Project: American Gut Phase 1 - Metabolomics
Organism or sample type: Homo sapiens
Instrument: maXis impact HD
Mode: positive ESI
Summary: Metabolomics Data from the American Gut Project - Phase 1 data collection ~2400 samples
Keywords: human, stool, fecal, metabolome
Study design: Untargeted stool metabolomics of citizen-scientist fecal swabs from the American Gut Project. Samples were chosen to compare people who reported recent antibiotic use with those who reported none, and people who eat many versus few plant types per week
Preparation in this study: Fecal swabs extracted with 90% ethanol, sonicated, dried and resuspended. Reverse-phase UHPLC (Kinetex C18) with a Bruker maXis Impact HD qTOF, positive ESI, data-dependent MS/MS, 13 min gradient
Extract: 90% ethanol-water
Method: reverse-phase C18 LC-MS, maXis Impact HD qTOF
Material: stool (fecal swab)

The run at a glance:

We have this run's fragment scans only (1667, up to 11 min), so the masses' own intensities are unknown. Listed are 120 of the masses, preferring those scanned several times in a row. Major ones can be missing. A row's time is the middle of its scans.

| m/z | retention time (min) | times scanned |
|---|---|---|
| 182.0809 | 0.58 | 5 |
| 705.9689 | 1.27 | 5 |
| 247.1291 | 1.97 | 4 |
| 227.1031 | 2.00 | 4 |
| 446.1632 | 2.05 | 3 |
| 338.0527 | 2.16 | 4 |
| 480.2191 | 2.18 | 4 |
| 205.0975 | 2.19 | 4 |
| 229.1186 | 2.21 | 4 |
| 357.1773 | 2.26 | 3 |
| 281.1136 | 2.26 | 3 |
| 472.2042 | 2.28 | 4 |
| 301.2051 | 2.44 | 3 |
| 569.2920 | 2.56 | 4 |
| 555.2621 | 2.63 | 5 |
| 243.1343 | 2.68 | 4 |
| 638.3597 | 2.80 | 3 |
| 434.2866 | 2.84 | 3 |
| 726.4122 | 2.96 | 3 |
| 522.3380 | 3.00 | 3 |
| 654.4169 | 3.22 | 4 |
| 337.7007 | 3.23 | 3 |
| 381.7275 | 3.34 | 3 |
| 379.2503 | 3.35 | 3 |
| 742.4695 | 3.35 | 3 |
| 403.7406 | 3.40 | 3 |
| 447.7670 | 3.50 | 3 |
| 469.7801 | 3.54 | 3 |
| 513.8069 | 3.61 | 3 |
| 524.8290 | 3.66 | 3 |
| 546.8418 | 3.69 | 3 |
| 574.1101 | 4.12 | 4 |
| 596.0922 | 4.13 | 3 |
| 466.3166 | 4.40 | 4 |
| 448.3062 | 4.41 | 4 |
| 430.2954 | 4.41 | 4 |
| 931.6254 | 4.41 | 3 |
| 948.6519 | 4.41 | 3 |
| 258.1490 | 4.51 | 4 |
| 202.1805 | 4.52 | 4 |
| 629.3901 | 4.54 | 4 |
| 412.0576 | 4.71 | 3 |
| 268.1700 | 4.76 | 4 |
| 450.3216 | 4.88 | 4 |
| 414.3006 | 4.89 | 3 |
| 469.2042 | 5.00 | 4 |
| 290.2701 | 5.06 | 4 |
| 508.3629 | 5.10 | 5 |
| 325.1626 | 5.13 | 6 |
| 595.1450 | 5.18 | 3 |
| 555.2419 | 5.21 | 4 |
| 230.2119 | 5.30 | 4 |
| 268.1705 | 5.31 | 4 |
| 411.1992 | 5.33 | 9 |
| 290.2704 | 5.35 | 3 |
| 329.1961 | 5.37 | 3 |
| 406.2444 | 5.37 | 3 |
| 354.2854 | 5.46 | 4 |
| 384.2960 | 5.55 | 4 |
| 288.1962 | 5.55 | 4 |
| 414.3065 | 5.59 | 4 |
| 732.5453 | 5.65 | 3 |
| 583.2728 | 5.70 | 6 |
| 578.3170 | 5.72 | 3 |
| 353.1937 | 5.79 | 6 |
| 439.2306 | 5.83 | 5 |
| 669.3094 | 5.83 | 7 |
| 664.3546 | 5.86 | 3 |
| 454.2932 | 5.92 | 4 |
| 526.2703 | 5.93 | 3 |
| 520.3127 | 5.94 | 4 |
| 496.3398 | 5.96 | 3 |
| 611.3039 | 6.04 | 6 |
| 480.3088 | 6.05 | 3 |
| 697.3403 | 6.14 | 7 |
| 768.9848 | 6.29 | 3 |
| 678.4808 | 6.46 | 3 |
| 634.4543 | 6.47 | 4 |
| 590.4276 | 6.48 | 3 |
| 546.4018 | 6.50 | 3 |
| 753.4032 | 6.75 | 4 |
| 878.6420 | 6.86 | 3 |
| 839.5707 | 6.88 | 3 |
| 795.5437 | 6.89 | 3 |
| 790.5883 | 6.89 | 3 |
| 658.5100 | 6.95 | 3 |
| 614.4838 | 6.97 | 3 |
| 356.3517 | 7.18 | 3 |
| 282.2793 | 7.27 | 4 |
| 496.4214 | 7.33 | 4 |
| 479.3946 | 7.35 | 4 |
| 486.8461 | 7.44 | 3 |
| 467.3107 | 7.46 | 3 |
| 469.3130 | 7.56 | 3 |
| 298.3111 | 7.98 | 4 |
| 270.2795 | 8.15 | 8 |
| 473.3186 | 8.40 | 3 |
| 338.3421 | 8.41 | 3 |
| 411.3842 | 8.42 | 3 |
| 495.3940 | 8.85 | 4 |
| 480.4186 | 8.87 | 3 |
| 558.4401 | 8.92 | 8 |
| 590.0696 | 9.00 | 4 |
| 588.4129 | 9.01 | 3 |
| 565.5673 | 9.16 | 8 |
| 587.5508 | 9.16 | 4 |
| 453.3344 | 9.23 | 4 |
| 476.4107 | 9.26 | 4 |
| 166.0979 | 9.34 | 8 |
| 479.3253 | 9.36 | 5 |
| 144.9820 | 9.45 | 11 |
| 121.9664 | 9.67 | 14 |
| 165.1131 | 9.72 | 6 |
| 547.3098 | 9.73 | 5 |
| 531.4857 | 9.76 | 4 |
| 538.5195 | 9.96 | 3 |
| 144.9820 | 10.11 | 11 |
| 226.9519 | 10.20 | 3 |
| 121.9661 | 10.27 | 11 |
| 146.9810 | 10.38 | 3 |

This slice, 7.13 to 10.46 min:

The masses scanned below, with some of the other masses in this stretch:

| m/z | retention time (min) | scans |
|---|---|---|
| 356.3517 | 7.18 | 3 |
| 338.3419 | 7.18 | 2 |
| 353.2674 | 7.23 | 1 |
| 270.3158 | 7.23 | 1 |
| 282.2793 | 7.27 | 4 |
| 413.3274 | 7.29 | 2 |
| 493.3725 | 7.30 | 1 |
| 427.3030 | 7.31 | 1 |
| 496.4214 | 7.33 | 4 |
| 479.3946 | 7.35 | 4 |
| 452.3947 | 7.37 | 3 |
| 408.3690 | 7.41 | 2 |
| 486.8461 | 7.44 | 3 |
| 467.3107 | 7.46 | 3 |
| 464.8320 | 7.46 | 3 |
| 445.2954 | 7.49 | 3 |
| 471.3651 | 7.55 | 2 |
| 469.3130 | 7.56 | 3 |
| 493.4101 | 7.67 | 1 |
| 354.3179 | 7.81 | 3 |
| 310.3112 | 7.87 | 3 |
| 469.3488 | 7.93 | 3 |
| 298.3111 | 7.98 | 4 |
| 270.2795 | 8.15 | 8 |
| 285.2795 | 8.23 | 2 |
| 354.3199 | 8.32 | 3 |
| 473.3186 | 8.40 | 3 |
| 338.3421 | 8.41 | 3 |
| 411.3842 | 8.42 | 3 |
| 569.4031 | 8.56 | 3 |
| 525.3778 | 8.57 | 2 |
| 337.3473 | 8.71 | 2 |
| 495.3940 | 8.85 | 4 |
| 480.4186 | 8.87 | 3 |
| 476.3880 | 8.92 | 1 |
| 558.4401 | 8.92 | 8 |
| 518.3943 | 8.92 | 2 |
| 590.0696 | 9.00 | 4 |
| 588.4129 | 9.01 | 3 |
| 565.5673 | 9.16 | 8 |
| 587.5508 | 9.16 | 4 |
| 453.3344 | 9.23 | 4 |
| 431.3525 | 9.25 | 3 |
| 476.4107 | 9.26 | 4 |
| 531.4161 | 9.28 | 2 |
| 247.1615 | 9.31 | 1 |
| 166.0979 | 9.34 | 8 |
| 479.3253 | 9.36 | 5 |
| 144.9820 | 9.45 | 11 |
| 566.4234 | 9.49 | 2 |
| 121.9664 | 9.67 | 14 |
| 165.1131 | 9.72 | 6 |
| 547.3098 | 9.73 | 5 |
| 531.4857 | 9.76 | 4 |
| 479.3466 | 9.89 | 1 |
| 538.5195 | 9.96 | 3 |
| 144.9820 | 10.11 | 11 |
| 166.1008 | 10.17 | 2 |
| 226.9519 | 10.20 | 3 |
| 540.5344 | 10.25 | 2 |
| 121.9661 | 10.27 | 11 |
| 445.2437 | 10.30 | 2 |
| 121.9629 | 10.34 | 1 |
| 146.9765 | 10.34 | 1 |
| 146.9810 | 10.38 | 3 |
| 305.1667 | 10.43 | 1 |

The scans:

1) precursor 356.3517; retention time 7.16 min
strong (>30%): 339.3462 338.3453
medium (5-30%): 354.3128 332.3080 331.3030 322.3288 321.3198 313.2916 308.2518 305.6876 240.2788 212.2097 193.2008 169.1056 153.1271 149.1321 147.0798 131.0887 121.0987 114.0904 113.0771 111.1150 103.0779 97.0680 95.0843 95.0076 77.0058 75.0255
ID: The ion is C22H46NO2+.

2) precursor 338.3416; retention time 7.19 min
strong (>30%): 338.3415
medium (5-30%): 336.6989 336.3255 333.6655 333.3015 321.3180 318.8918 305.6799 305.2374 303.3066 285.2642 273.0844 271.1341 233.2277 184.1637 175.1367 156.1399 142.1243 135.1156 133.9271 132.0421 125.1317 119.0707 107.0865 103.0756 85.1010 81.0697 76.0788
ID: The ion is C22H44NO+. A better scan would help confirm this.

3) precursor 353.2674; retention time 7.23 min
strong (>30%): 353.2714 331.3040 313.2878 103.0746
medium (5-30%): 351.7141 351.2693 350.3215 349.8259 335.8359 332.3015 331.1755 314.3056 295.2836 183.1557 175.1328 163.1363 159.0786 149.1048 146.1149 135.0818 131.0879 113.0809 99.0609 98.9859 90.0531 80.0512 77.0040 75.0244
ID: Unassigned.

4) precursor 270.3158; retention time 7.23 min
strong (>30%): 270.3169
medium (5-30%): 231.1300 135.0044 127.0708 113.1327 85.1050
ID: The ion is C18H40N+.

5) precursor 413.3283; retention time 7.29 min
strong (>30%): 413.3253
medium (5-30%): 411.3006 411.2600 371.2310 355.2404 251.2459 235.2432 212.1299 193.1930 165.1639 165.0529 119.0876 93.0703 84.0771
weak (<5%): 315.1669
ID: Best ion formula, uncertain: C24H45O5+. A better scan would help confirm this.

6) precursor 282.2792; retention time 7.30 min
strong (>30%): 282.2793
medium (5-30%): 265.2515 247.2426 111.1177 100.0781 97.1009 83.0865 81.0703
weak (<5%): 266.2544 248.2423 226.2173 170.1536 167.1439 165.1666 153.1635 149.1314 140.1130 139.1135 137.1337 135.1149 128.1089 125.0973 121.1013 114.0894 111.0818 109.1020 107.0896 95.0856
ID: Likely the lipid FA 18:1 amide (C18H35NO, [M+H]+).

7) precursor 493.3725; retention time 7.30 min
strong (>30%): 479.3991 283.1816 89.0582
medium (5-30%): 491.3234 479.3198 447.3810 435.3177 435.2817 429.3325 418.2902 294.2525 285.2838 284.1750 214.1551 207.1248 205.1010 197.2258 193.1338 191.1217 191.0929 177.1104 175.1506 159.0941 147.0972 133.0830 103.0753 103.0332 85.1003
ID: Best ion formula, uncertain: C26H53O8+. Much of the strong signal is not assigned to this ion.

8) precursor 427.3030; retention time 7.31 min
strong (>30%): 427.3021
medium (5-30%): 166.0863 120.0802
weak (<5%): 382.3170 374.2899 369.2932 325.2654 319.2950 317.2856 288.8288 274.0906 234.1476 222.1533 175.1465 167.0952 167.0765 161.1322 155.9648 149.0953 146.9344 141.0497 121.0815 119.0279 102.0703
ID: Low-mass fragments fit 161.1322 C12H17+, 120.0802 C8H10N+. Possible markers: 120.0802 (phenylalanine immonium).

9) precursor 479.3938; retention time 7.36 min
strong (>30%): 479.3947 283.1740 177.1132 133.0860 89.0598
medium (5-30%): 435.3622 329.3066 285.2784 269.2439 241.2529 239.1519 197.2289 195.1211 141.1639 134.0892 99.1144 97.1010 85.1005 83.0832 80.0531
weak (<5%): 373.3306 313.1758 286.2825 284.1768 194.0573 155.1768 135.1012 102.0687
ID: C26H55O7+; most likely C26H54O7 as [M+H]+. No structure assigned. Estimated probability 0.97. Class: Organooxygen compounds.
Peaks:
  m/z 85.1005 C6H13+
  m/z 97.1010 C7H13+
  m/z 135.1012 C6H15O3+
  m/z 141.1639 C10H21+
  m/z 241.2529 C16H33O+
  m/z 283.1740 C12H27O7+
  m/z 285.2784 C18H37O2+
  m/z 373.3306 C22H45O4+
  m/z 479.3947 C26H55O7+ (precursor)
Candidates for C26H54O7 [M+H]+, with the chance of each:
  3,6,9,12,15,18-Hexaoxadotriacontan-1-ol, CCCCCCCCCCCCCCOCCOCCOCCOCCOCCOCCO 0.47
  something else 0.53

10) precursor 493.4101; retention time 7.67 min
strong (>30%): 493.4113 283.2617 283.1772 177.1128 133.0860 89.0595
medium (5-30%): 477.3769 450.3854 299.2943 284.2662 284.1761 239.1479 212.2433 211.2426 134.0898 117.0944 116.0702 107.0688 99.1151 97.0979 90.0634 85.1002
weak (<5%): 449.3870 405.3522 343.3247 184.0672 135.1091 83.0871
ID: C27H57O7+; most likely C27H56O7 as [M+H]+. No structure assigned. Estimated probability 0.92. Class: Organooxygen compounds.
Peaks:
  m/z 85.1002 C6H13+
  m/z 211.2426 C15H31+
  m/z 239.1479 C10H23O6+
  m/z 299.2943 C19H39O2+
  m/z 477.3769 C26H53O7+
  m/z 493.4113 C27H57O7+ (precursor)
Candidates for C27H56O7 [M+H]+, with the chance of each:
  CCCCCCCCCCCCCCCOCCOCCOCCOCCOCCOCCO 0.45
  something else 0.55

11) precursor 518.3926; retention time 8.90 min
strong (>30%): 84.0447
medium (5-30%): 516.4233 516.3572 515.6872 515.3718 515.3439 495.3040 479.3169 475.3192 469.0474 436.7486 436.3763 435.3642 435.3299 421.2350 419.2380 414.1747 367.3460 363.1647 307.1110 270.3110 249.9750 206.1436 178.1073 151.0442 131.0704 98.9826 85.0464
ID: Low-mass fragments fit 131.0704 C6H11O3+, 84.0447 C4H6NO+. Possible markers: 84.0447 (glutamate or glutamine fragment).

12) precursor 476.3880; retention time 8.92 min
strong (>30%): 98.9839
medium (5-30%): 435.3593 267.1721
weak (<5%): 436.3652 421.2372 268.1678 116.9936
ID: The ion is C26H55NO4P+. Estimated probability 0.97.
Peaks:
  m/z 98.9839 H4O4P+
  m/z 267.1721 C12H28O4P+
  m/z 435.3593 C24H52O4P+

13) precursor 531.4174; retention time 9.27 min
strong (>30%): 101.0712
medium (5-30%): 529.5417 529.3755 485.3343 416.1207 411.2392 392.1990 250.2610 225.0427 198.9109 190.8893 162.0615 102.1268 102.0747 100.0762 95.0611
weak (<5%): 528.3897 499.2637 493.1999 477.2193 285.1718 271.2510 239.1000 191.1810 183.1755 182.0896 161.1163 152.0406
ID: Low-mass fragments fit 102.1268 C6H16N+, 101.0712 C4H9N2O+, 100.0762 C5H10NO+, 95.0611 C5H7N2+.

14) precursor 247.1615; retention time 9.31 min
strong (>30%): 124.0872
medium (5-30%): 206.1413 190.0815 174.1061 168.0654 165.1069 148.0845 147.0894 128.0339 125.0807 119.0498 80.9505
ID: Possibly a dimer of the ion at 124.0872.

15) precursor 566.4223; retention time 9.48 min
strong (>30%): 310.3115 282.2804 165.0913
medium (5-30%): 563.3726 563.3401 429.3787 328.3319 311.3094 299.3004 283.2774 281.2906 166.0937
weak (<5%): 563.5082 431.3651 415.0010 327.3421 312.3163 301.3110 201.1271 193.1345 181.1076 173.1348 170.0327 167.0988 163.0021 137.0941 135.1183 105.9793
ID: Best ion formula, uncertain: C36H56NO4+. Estimated probability 0.63.
Peaks:
  m/z 165.0913 C10H13O2+
  m/z 301.3110 C19H41O2+
  m/z 310.3115 C20H40NO+

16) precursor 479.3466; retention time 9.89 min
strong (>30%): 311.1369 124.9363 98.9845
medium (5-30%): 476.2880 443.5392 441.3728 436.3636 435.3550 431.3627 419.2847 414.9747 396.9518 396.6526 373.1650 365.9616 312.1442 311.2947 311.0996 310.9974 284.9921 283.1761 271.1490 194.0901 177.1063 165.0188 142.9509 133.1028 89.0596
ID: Precursor loses CO2 to 435.3550. Low-mass fragments fit 89.0596 C4H9O2+.

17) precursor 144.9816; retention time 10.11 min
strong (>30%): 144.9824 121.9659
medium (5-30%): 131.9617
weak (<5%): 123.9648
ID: Reads as inorganic or metal-containing ion. Estimated probability 0.80.

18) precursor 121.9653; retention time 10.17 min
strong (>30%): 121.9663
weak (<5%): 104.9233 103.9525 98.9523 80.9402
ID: Reads as inorganic or metal-containing ion. Estimated probability 0.65.

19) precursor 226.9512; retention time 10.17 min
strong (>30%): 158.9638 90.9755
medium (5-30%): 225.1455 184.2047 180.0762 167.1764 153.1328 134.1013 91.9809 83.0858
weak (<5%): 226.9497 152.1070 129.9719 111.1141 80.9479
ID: Reads as salt cluster ion. Estimated probability 0.97.

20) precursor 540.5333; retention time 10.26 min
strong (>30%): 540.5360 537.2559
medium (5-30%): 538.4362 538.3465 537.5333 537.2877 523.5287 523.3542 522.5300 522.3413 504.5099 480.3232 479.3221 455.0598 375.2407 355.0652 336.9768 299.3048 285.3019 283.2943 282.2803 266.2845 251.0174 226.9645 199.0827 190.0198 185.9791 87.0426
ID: Best ion formula, uncertain: C34H70NO3+.

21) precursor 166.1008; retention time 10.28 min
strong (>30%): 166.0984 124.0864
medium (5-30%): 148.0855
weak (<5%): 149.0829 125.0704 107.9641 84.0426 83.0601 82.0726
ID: Unknown.

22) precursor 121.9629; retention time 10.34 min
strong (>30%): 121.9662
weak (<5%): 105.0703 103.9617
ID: Reads as inorganic or metal-containing ion. A better scan would help confirm this. Estimated probability 0.60.

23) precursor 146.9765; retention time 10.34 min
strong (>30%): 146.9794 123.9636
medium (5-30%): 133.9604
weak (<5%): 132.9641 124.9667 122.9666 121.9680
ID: Reads as inorganic or metal-containing ion. Estimated probability 0.80.

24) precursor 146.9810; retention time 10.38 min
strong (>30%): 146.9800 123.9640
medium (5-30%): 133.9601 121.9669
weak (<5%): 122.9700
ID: Reads as inorganic or metal-containing ion. Estimated probability 0.80.

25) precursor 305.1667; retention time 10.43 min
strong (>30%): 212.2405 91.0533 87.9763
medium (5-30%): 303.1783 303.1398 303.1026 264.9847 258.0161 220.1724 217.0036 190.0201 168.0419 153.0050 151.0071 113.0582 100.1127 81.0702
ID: Low-mass fragments fit 100.1127 C6H14N+, 91.0533 C7H7+, 81.0702 C6H9+. Possible markers: 91.0533 (benzyl or tropylium).

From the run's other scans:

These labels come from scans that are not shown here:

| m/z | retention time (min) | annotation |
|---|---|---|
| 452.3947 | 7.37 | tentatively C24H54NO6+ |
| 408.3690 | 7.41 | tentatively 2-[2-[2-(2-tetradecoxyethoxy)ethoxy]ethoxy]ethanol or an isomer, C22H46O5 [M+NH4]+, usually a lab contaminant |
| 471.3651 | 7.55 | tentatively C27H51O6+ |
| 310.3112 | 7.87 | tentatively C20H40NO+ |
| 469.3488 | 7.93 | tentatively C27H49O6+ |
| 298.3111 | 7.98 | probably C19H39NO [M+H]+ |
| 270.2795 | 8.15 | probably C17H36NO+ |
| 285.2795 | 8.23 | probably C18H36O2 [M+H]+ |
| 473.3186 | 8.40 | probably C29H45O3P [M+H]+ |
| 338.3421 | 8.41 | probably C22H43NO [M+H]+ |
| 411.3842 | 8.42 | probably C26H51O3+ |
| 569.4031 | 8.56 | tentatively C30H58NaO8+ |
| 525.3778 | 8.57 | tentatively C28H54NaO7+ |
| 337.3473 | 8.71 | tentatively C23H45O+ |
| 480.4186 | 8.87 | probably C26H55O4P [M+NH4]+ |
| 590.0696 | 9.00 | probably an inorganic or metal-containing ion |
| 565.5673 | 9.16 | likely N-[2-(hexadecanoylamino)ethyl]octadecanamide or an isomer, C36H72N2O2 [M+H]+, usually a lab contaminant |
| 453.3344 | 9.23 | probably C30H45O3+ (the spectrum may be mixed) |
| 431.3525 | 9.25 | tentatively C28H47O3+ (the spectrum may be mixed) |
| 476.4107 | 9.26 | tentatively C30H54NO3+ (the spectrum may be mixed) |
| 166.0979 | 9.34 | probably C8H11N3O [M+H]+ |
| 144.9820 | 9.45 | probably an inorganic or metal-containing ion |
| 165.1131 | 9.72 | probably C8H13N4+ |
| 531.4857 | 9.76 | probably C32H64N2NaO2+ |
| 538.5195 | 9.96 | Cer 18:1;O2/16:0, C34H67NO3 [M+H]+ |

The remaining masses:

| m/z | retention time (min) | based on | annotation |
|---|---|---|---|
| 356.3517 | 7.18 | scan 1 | probably C22H46NO2+ |
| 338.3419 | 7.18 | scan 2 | probably C22H44NO+ |
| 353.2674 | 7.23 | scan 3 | unassigned |
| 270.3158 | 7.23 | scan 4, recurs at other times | probably C18H40N+ (perhaps background, or a peak's tail) |
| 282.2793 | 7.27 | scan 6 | likely FA 18:1 amide, C18H35NO [M+H]+, usually a lab contaminant |
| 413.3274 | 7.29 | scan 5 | tentatively C24H45O5+ |
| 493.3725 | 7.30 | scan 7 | tentatively C26H53O8+ (the spectrum may be mixed) |
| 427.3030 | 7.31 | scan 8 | unassigned |
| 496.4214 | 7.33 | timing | probably [M+NH4]+ of the molecule that gives 479.3946 (C26H54O7) |
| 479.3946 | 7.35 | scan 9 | probably C26H54O7 [M+H]+ |
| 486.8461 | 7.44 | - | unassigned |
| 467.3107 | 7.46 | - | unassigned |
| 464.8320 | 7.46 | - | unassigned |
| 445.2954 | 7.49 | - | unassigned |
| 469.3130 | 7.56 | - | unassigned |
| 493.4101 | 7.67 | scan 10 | probably C27H56O7 [M+H]+ |
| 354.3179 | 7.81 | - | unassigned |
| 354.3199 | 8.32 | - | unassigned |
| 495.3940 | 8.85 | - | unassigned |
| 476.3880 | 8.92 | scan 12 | C26H55NO4P+ |
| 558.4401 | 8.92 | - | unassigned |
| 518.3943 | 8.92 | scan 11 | unassigned |
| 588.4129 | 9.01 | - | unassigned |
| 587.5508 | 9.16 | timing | probably [M+Na]+ of the molecule that gives 565.5673 (likely N-[2-(hexadecanoylamino)ethyl]octadecanamide or an isomer), usually a lab contaminant |
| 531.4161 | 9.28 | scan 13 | unassigned |
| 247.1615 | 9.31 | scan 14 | unassigned |
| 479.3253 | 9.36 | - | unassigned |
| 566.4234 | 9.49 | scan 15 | tentatively C36H56NO4+ |
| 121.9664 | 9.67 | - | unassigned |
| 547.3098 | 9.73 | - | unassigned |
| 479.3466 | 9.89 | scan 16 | unassigned |
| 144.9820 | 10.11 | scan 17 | probably an inorganic or metal-containing ion |
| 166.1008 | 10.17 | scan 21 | unassigned |
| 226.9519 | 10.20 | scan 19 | probably a salt cluster ion |
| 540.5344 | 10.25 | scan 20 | tentatively C34H70NO3+ |
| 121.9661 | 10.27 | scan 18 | probably an inorganic or metal-containing ion |
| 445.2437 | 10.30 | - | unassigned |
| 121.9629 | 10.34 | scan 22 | probably an inorganic or metal-containing ion |
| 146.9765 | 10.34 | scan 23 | probably an inorganic or metal-containing ion |
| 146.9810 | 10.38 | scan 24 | probably an inorganic or metal-containing ion |
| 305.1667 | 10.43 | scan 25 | unassigned |

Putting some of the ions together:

- At 7.35 min, 2 masses probably come from one molecule, C26H54O7: 479.3946 [M+H]+ and 496.4214 [M+NH4]+.
- At 9.16 min, 2 masses probably come from one molecule, likely N-[2-(hexadecanoylamino)ethyl]octadecanamide or an isomer (C36H72N2O2), usually a lab contaminant: 565.5673 [M+H]+ and 587.5508 [M+Na]+.